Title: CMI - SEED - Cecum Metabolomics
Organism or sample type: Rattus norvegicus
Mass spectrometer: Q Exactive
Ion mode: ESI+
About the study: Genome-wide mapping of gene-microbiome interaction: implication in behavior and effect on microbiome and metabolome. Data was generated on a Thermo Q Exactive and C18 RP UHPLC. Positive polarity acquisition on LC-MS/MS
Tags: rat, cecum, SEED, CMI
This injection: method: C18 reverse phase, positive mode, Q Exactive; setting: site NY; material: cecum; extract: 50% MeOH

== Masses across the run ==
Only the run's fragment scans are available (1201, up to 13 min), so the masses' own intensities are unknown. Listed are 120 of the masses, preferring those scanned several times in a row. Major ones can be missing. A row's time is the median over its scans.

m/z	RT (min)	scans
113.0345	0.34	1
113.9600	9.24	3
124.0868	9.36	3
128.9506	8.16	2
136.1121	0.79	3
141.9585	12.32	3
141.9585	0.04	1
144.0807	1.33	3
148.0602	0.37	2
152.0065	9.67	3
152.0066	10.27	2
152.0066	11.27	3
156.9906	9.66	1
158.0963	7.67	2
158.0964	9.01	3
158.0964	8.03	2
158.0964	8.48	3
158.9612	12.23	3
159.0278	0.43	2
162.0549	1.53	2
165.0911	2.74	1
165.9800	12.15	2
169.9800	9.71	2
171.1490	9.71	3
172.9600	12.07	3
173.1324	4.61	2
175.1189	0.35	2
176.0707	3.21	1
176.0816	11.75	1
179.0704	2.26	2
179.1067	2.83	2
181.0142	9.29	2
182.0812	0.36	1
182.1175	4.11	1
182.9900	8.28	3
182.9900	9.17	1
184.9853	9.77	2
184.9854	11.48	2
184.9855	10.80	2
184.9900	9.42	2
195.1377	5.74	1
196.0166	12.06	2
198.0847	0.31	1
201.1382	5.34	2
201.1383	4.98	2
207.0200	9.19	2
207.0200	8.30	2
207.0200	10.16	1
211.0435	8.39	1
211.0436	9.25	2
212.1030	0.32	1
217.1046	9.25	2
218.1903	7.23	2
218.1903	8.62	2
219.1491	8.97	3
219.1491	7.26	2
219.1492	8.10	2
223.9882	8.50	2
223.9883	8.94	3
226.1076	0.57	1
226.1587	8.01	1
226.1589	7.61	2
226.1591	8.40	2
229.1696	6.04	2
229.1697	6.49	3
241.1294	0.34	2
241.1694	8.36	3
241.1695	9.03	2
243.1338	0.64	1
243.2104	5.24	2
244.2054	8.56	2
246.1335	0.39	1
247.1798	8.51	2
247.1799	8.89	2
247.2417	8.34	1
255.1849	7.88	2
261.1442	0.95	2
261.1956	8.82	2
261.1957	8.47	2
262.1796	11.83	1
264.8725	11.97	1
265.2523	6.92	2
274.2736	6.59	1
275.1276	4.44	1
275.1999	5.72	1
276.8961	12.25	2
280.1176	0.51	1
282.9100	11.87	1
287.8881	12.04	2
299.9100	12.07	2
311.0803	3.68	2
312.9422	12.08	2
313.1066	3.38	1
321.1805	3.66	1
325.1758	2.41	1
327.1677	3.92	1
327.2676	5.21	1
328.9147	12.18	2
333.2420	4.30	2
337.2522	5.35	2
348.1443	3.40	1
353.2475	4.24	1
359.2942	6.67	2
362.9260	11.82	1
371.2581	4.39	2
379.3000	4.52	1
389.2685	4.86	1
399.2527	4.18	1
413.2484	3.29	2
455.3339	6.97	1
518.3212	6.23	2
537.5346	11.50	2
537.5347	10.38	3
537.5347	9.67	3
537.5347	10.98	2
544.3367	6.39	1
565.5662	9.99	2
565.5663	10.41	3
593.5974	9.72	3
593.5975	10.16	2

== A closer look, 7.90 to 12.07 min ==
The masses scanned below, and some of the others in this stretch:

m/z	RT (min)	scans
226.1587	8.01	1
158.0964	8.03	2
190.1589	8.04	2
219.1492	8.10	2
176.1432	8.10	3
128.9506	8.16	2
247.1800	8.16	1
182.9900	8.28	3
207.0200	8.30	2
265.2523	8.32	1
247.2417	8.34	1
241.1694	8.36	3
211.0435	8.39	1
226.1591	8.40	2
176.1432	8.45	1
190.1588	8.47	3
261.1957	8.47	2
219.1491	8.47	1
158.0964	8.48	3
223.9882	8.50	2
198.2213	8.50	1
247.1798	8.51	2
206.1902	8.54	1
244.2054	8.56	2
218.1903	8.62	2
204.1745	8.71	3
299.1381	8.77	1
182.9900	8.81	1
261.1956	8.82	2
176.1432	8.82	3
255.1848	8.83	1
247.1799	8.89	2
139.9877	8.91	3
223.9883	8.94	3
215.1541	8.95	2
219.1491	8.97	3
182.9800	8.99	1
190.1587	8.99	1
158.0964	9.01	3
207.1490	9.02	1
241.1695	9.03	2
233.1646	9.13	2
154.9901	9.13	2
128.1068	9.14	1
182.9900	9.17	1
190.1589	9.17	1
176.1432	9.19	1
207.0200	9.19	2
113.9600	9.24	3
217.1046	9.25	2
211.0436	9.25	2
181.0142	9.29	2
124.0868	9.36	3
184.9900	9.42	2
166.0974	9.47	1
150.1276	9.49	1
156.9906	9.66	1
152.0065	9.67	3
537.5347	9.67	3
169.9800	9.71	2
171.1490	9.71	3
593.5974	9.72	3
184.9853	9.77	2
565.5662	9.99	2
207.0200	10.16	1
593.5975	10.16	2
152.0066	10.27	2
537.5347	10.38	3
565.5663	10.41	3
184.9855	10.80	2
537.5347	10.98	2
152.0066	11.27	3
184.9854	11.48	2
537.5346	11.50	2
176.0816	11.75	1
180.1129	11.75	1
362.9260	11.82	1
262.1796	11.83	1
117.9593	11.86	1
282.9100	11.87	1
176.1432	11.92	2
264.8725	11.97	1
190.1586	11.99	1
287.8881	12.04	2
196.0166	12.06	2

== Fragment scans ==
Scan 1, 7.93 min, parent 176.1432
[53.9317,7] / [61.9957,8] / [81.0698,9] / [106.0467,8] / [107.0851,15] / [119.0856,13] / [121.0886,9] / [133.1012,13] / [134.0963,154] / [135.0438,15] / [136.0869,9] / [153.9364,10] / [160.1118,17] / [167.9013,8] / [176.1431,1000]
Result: Composition C12H18N+; not identified further.
Annotated peaks: 176.1431 = precursor; 160.1118 = C11H14N+ (loss of CH4); 134.0963 = C9H12N+ (loss of C3H6); 133.1012 = C10H13+ (loss of C2H5N); 119.0856 = C9H11+ (loss of C3H7N); 107.0851 = C8H11+ (loss of C4H7N); 81.0698 = C6H9+ (loss of C6H9N)

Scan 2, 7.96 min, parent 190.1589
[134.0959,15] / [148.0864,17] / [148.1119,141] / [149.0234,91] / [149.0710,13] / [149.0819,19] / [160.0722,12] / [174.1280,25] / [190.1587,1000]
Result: Composition C13H20N+; not identified further.
Annotated peaks: 190.1587 = precursor; 174.1280 = C12H16N+ (loss of CH4); 148.1119 = C10H14N+ (loss of C3H6); 134.0959 = C9H12N+ (loss of C4H8)

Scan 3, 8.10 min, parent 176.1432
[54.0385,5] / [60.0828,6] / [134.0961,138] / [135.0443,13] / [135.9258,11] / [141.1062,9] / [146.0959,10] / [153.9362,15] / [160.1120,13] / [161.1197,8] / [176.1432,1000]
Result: Composition C12H18N+; not identified further.
Annotated peaks: 176.1432 = precursor; 160.1120 = C11H14N+ (loss of CH4); 146.0959 = C10H12N+ (loss of C2H6); 134.0961 = C9H12N+ (loss of C3H6)

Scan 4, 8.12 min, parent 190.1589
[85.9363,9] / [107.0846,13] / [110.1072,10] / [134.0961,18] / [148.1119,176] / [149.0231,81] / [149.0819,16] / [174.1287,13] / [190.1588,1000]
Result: Composition C13H20N+; not identified further.
Annotated peaks: 190.1588 = precursor; 148.1119 = C10H14N+ (loss of C3H6); 134.0961 = C9H12N+ (loss of C4H8); 107.0846 = C8H11+ (loss of C5H9N)

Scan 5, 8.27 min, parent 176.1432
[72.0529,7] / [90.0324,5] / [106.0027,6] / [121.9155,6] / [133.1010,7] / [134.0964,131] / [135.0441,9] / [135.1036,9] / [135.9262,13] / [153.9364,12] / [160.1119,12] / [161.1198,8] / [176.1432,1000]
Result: Composition C12H18N+; not identified further.
Annotated peaks: 176.1432 = precursor; 160.1119 = C11H14N+ (loss of CH4); 134.0964 = C9H12N+ (loss of C3H6); 133.1010 = C10H13+ (loss of C2H5N)

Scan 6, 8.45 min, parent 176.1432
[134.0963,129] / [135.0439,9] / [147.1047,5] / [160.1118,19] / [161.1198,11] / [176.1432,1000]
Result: Composition C12H18N+; not identified further.
Annotated peaks: 176.1432 = precursor; 160.1118 = C11H14N+ (loss of CH4); 134.0963 = C9H12N+ (loss of C3H6)

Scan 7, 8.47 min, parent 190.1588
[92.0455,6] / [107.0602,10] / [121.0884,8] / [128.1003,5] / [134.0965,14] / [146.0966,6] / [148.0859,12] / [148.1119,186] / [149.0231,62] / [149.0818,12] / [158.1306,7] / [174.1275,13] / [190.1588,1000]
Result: Composition C13H20N+; not identified further.
Annotated peaks: 190.1588 = precursor; 174.1275 = C12H16N+ (loss of CH4); 148.1119 = C10H14N+ (loss of C3H6); 134.0965 = C9H12N+ (loss of C4H8)

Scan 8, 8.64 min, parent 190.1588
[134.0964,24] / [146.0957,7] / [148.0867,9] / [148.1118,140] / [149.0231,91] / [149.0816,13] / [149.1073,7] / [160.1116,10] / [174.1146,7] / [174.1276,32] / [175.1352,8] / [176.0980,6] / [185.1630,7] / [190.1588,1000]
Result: Composition C13H20N+; not identified further.
Annotated peaks: 190.1588 = precursor; 174.1276 = C12H16N+ (loss of CH4); 160.1116 = C11H14N+ (loss of C2H6); 148.1118 = C10H14N+ (loss of C3H6); 146.0957 = C10H12N+ (loss of C3H8); 134.0964 = C9H12N+ (loss of C4H8)

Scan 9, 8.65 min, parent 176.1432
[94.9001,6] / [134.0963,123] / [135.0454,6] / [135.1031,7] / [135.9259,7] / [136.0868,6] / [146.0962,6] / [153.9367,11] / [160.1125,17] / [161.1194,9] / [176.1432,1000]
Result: Composition C12H18N+; not identified further.
Annotated peaks: 176.1432 = precursor; 160.1125 = C11H14N+ (loss of CH4); 146.0962 = C10H12N+ (loss of C2H6); 134.0963 = C9H12N+ (loss of C3H6)

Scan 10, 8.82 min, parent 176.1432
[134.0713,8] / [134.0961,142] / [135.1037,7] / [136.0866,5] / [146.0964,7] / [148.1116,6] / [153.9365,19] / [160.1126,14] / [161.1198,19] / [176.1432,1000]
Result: Composition C12H18N+; not identified further.
Annotated peaks: 176.1432 = precursor; 161.1198 = C11H15N+•; 160.1126 = C11H14N+ (loss of CH4); 146.0964 = C10H12N+ (loss of C2H6); 134.0961 = C9H12N+ (loss of C3H6)

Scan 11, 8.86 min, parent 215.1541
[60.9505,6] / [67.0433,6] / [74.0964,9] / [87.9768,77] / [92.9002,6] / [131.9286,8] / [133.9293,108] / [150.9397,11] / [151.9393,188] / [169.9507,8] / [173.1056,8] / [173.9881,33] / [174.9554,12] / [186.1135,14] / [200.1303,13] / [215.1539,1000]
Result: Reads as inorganic or metal-containing ion.

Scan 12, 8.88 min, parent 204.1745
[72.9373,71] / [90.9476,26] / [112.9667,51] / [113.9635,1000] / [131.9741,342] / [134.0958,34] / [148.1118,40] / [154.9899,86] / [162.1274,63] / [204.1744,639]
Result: Tentative composition C14H22N+. This spectrum alone may not be enough to confirm it. Some main peaks are unassigned, so the spectrum may be mixed.

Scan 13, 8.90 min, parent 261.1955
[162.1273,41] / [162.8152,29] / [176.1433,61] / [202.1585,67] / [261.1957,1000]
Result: Likely formula C16H24N2O ([M+H]+, ion C16H25N2O+).
Annotated peaks: 261.1957 = precursor; 202.1585 = C14H20N+ (loss of C2H5NO); 176.1433 = C12H18N+ (loss of C4H7NO); 162.1273 = C11H16N+ (loss of C5H9NO)

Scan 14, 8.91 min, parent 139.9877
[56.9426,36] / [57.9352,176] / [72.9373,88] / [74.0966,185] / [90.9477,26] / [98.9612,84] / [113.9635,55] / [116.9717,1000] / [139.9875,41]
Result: Reads as inorganic or metal-containing ion.

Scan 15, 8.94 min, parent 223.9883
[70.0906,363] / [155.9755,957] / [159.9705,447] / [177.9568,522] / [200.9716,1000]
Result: Reads as inorganic or metal-containing ion.

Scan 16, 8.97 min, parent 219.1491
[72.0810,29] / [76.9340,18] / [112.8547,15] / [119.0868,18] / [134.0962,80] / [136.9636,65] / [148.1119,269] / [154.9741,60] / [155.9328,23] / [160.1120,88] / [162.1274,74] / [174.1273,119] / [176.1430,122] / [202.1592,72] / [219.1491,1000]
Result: Likely formula C13H18N2O ([M+H]+, ion C13H19N2O+).
Annotated peaks: 219.1491 = precursor; 176.1430 = C12H18N+ (loss of HNCO); 174.1273 = C12H16N+ (loss of CH3NO); 162.1274 = C11H16N+ (loss of C2H3NO); 160.1120 = C11H14N+ (loss of C2H5NO); 148.1119 = C10H14N+ (loss of C3H5NO); 134.0962 = C9H12N+ (loss of C4H7NO); 72.0810 = C4H10N+

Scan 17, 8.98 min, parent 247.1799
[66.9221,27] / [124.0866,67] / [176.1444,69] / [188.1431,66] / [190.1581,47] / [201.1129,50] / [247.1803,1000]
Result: Composition C15H23N2O+; not identified further. A better scan would help confirm this.

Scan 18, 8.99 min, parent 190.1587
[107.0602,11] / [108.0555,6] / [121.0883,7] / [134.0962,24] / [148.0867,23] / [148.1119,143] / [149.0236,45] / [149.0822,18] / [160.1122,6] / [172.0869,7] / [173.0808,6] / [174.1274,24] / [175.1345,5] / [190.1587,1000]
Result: Composition C13H20N+; not identified further.
Annotated peaks: 190.1587 = precursor; 174.1274 = C12H16N+ (loss of CH4); 160.1122 = C11H14N+ (loss of C2H6); 148.1119 = C10H14N+ (loss of C3H6); 134.0962 = C9H12N+ (loss of C4H8)

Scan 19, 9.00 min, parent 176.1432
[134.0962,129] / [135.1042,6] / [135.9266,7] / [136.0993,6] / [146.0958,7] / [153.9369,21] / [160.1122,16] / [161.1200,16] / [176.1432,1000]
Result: Composition C12H18N+; not identified further.
Annotated peaks: 176.1432 = precursor; 161.1200 = C11H15N+•; 160.1122 = C11H14N+ (loss of CH4); 146.0958 = C10H12N+ (loss of C2H6); 134.0962 = C9H12N+ (loss of C3H6)

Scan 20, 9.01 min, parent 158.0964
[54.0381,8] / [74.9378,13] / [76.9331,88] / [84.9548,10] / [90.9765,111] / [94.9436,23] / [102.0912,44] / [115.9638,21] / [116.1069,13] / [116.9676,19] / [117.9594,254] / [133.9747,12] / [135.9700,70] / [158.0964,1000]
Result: Reads as inorganic or metal-containing ion.

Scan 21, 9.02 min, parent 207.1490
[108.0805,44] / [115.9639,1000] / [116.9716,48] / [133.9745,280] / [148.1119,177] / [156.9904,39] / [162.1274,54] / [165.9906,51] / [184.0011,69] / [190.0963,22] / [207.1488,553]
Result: Tentative composition C12H19N2O+. This spectrum alone may not be enough to confirm it. Some main peaks are unassigned, so the spectrum may be mixed.

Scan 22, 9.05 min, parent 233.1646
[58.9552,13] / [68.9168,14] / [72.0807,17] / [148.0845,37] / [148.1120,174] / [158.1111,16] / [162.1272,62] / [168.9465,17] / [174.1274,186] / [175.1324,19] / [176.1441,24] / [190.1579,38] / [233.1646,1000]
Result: Likely formula C14H20N2O ([M+H]+, ion C14H21N2O+).
Annotated peaks: 233.1646 = precursor; 190.1579 = C13H20N+ (loss of HNCO); 176.1441 = C12H18N+ (loss of C2H3NO); 174.1274 = C12H16N+ (loss of C2H5NO); 162.1272 = C11H16N+ (loss of C3H5NO); 148.1120 = C10H14N+ (loss of C4H7NO); 72.0807 = C4H10N+

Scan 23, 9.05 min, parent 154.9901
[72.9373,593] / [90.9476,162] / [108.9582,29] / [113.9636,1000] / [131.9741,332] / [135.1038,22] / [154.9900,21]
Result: Reads as inorganic or metal-containing ion.

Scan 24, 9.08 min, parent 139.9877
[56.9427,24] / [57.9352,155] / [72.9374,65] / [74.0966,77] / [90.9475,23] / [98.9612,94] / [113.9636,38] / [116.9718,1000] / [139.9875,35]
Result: Reads as nickel adduct ion (NiC4H6N2+).

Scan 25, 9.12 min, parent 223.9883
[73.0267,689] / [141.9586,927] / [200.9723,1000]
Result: Reads as inorganic or metal-containing ion. A better scan would help confirm this.

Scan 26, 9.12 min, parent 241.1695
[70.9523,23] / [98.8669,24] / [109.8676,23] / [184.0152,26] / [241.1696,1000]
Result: Tentative composition C16H21N2+. A better scan would help confirm this.

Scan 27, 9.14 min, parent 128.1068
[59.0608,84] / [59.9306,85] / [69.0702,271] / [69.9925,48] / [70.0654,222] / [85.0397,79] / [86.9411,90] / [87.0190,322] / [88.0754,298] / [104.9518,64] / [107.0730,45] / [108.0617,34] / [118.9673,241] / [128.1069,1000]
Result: Tentative composition C7H14NO+.

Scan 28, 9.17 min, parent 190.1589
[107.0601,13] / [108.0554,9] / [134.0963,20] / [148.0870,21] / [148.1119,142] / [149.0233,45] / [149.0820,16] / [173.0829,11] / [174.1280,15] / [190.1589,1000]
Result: Composition C13H20N+; not identified further.
Annotated peaks: 190.1589 = precursor; 174.1280 = C12H16N+ (loss of CH4); 148.1119 = C10H14N+ (loss of C3H6); 134.0963 = C9H12N+ (loss of C4H8)
Ranked candidates for C13H19N [M+H]+: 3,3-dimethyl-6-propan-2-yl-1,2-dihydroindole, CC(C)c1ccc2c(c1)NCC2(C)C: 4%; 2-methyl-8-propan-2-yl-1,2,3,4-tetrahydroquinoline, CC1CCc2cccc(C(C)C)c2N1: 4%; 3,3-dimethyl-7-propan-2-yl-1,2-dihydroindole, CC(C)c1cccc2c1NCC2(C)C: 4%; something else: 88%

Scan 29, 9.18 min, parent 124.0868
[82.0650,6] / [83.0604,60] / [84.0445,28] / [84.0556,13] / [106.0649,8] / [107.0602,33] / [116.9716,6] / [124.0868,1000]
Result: Composition C6H10N3+; not identified further. Likely class: Diazines.
Annotated peaks: 124.0868 = precursor; 107.0602 = C6H7N2+ (loss of NH3); 84.0556 = C3H6N3+ (loss of C3H4); 83.0604 = C4H7N2+ (loss of C2H3N); 82.0650 = C5H8N+ (loss of CH2N2)

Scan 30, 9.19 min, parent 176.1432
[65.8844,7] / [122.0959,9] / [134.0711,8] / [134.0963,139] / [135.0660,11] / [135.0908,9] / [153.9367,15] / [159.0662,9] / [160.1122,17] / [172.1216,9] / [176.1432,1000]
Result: Composition C12H18N+; not identified further.
Annotated peaks: 176.1432 = precursor; 160.1122 = C11H14N+ (loss of CH4); 134.0963 = C9H12N+ (loss of C3H6); 122.0959 = C8H12N+ (loss of C4H6)

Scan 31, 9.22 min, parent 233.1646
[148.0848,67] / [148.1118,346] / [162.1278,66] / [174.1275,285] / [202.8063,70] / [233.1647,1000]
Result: Composition C14H21N2O+; not identified further.
Annotated peaks: 233.1647 = precursor; 174.1275 = C12H16N+ (loss of C2H5NO); 162.1278 = C11H16N+ (loss of C3H5NO); 148.1118 = C10H14N+ (loss of C4H7NO)

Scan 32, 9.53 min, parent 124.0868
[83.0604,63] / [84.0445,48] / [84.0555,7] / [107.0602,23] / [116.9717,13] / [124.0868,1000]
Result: Composition C6H10N3+; not identified further.
Annotated peaks: 124.0868 = precursor; 107.0602 = C6H7N2+ (loss of NH3); 84.0555 = C3H6N3+ (loss of C3H4); 83.0604 = C4H7N2+ (loss of C2H3N)

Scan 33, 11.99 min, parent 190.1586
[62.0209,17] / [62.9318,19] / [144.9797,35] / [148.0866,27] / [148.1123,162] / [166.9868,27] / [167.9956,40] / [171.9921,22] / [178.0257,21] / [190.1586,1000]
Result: Composition C13H20N+; not identified further. A better scan would help confirm this.

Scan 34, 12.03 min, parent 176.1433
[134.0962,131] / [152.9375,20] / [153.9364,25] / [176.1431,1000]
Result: Composition C12H18N+; not identified further.
Annotated peaks: 176.1431 = precursor; 134.0962 = C9H12N+ (loss of C3H6)

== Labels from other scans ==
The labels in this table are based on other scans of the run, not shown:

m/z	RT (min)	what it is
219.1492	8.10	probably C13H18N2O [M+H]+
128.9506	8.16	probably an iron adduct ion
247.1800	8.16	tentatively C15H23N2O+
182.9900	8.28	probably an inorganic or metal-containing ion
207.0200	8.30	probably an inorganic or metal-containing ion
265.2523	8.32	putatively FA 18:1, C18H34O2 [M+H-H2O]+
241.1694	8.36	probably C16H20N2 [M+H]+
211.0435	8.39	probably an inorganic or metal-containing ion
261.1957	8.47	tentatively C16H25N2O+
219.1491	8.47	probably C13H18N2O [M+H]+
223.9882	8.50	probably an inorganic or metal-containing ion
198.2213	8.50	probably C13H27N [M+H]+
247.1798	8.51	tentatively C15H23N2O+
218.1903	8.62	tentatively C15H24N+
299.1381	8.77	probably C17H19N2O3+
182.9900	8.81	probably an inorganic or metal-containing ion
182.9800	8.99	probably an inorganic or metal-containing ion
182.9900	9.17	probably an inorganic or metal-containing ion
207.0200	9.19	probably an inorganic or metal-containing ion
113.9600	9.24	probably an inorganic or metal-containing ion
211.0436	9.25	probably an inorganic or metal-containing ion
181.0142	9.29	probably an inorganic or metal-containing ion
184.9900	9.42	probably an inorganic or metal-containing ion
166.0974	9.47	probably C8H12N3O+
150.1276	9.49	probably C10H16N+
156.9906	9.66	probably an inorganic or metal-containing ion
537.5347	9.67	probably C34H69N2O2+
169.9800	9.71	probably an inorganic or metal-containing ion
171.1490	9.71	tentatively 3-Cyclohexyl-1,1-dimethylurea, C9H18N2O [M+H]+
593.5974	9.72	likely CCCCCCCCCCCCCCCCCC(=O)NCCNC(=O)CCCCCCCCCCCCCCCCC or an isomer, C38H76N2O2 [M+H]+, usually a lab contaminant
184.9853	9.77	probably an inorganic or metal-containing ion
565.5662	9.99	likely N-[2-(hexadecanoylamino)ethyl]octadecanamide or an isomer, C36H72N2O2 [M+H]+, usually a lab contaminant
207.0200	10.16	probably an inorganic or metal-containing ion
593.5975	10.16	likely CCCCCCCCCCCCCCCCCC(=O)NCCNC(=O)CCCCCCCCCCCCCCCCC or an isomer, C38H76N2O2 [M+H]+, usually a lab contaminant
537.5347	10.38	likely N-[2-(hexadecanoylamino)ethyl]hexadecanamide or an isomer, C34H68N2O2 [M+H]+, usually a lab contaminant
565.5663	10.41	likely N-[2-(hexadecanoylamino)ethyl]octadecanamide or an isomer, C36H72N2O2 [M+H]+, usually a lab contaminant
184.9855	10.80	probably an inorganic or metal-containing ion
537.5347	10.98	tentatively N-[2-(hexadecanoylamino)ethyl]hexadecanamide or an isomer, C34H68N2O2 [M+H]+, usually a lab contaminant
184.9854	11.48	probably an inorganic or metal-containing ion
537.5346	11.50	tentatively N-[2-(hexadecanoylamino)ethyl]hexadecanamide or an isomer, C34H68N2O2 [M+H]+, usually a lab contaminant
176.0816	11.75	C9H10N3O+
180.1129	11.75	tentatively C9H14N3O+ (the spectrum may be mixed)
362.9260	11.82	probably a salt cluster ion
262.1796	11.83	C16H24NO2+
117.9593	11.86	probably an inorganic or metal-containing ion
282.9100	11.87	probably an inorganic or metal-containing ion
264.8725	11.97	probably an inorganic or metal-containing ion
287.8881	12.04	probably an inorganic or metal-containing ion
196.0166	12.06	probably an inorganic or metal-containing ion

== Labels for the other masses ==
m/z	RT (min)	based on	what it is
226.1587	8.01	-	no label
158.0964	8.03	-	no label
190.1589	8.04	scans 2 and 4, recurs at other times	C13H20N+ (perhaps background, or a peak's tail)
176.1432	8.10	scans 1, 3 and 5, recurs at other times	C12H18N+ (perhaps background, or a peak's tail)
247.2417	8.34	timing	probably [M+H-2H2O]+ of the molecule that gives 265.2523 (putatively FA 18:1)
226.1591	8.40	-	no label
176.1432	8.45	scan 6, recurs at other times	C12H18N+ (perhaps background, or a peak's tail)
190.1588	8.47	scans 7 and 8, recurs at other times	C13H20N+ (perhaps background, or a peak's tail)
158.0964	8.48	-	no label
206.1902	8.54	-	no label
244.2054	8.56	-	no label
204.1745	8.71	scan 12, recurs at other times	tentatively C14H22N+ (the spectrum may be mixed) (perhaps background, or a peak's tail)
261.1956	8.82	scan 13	probably C16H24N2O [M+H]+
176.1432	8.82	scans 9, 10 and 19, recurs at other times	C12H18N+ (perhaps background, or a peak's tail)
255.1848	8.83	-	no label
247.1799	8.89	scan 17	probably C15H23N2O+
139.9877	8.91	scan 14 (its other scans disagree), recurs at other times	probably an inorganic or metal-containing ion (perhaps background, or a peak's tail)
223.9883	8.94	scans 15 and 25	probably an inorganic or metal-containing ion
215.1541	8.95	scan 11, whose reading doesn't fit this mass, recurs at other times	no label (perhaps background, or a peak's tail)
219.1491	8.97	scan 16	probably C13H18N2O [M+H]+
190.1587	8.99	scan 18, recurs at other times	C13H20N+ (perhaps background, or a peak's tail)
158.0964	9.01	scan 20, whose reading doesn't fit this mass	no label
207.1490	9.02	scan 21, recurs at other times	tentatively C12H19N2O+ (the spectrum may be mixed) (perhaps background, or a peak's tail)
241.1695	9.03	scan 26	tentatively C16H21N2+
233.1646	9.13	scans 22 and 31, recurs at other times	probably C14H20N2O [M+H]+ (perhaps background, or a peak's tail)
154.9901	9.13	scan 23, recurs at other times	probably an inorganic or metal-containing ion (perhaps background, or a peak's tail)
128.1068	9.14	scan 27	tentatively C7H14NO+
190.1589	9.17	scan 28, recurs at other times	C13H20N+ (perhaps background, or a peak's tail)
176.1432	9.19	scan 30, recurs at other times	C12H18N+ (perhaps background, or a peak's tail)
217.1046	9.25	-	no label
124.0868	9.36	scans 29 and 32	C6H10N3+
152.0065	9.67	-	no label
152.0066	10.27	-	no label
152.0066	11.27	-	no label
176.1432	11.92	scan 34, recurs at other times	C12H18N+ (perhaps background, or a peak's tail)
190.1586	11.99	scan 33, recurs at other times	probably C13H20N+ (perhaps background, or a peak's tail)

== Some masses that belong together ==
- At 8.32 min, 2 masses probably come from one molecule, putatively FA 18:1 (C18H34O2): 265.2523 [M+H-H2O]+ and 247.2417 [M+H-2H2O]+.